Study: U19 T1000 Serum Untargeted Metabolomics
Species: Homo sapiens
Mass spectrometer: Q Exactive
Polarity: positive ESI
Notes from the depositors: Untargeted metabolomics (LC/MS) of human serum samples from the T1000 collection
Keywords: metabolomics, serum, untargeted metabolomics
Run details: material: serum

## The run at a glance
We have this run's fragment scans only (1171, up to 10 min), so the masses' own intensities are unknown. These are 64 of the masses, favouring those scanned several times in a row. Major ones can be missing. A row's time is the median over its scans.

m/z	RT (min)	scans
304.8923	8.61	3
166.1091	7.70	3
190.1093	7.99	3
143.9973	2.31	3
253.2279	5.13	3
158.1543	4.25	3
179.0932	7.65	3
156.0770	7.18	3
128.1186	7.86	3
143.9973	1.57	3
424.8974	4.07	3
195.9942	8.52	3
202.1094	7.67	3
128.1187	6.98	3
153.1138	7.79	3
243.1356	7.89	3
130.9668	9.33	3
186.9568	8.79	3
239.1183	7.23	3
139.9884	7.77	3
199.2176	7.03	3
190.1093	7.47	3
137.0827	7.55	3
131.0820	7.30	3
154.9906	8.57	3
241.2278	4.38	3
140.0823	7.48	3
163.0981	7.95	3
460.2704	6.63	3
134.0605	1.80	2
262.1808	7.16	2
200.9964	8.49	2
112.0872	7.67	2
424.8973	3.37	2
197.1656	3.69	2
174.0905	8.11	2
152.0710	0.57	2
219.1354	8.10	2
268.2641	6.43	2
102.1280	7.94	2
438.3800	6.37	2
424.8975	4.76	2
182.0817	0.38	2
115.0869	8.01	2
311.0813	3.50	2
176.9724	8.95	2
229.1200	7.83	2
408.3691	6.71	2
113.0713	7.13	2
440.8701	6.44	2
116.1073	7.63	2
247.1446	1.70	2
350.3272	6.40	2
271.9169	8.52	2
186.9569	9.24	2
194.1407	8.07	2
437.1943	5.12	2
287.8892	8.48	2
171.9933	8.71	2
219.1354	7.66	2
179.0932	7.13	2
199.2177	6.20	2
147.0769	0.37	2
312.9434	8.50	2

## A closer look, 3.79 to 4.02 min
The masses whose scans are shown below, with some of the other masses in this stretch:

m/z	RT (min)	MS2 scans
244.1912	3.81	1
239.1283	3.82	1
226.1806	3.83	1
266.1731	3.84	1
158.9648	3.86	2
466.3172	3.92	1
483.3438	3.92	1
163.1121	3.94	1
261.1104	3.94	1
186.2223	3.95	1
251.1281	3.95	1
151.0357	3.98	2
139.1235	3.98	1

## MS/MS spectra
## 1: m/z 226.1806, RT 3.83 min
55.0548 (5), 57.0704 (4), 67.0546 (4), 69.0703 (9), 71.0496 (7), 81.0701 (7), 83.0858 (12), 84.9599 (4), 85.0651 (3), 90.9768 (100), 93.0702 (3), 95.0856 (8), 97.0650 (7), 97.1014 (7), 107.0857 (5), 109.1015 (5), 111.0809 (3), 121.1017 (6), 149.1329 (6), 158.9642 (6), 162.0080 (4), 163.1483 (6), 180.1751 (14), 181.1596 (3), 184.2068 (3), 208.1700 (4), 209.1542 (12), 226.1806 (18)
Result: Best ion formula, uncertain: C13H24NO2+. Some main peaks are unassigned, so the spectrum may be mixed.

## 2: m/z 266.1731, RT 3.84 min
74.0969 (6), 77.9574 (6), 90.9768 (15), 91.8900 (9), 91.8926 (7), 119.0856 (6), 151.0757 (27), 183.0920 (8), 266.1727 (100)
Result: Ion formula C13H25NNaO3+; adduct and structure open. Another ion of the same compound would help confirm this.

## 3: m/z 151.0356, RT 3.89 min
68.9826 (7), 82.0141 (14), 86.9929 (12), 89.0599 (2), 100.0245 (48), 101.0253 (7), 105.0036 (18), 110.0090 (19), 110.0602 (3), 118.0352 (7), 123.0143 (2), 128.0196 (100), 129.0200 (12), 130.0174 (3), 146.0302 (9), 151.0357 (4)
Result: Probably not a sample metabolite as such: magnesium adduct ion, MgC5H7N2O2+.

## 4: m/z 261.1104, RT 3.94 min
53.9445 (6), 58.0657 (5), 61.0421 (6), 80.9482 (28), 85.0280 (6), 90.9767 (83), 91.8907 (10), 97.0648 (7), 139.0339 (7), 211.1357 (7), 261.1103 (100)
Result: Reads as inorganic or metal-containing ion.

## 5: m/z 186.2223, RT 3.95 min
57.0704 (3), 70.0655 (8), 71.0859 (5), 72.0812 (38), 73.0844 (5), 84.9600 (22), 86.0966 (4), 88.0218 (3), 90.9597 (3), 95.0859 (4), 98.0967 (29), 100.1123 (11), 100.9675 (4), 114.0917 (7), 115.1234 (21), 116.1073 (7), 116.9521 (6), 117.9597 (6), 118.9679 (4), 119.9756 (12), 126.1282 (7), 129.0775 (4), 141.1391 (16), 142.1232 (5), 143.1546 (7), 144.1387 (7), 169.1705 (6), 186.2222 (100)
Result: Best ion formula, uncertain: C12H28N+.

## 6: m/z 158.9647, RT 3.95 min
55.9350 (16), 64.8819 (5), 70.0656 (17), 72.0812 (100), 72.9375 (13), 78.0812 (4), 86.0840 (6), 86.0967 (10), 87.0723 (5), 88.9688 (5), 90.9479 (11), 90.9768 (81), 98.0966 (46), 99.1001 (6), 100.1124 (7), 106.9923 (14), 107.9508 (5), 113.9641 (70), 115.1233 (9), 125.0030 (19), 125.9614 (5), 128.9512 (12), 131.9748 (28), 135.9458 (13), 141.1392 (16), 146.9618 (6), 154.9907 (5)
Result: Reads as salt cluster ion. A better scan would help confirm this.

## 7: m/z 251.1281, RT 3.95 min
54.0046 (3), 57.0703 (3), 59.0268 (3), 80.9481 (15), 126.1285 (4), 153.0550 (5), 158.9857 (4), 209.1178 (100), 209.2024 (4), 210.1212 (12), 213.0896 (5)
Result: Ion formula C14H19O4+; adduct and structure open. A better scan would help confirm this.
Assigned peaks: 209.1178: C12H17O3+ loss of C2H2O; 153.0550: C8H9O3+ loss of C6H10O

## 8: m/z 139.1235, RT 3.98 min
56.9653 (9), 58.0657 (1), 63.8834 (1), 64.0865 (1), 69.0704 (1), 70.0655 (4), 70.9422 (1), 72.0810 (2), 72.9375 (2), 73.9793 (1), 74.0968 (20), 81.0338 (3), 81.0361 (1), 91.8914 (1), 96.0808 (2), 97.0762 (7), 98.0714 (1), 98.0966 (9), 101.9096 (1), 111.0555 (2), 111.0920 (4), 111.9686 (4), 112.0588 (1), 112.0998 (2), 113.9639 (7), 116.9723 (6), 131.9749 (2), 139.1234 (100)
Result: Best ion formula, uncertain: C8H15N2+. The call may need more than this one scan.
Assigned peaks: 139.1234: C8H15N2+ precursor; 111.0920: C6H11N2+ loss of C2H4; 98.0966: C6H12N+ loss of C2H3N; 97.0762: C5H9N2+ loss of C3H6; 96.0808: C6H10N+ loss of C2H5N; 74.0968: C4H12N+ loss of C4H3N; 72.0810: C4H10N+ loss of C4H5N; 70.0655: C4H8N+ loss of C4H7N; 69.0704: C5H9+ loss of C3H6N2; 58.0657: C3H8N+ loss of C5H7N

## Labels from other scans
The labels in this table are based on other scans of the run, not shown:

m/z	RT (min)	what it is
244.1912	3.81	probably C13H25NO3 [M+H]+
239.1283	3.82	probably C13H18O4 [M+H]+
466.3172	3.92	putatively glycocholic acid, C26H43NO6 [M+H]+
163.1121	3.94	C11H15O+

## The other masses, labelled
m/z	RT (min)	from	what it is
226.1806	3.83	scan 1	tentatively C13H24NO2+ (the spectrum may be mixed)
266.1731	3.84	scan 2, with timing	probably [M+Na]+ of the molecule that gives 244.1912 (C13H25NO3)
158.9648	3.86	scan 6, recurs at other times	probably a salt cluster ion (perhaps background, or a peak's tail)
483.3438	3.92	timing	probably [M+NH4]+ of the molecule that gives 466.3172 (putatively glycocholic acid)
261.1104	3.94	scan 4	probably an inorganic or metal-containing ion
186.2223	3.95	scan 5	tentatively C12H28N+
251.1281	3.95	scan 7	probably C14H19O4+
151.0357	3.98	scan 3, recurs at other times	probably a magnesium adduct ion (perhaps background, or a peak's tail)
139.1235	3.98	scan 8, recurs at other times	tentatively C8H15N2+ (perhaps background, or a peak's tail)

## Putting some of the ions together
- At 3.81 min, 2 masses probably come from one molecule, C13H25NO3: 244.1912 [M+H]+ and 266.1731 [M+Na]+.
- At 3.92 min, 2 masses probably come from one molecule, putatively glycocholic acid (C26H43NO6): 466.3172 [M+H]+ and 483.3438 [M+NH4]+.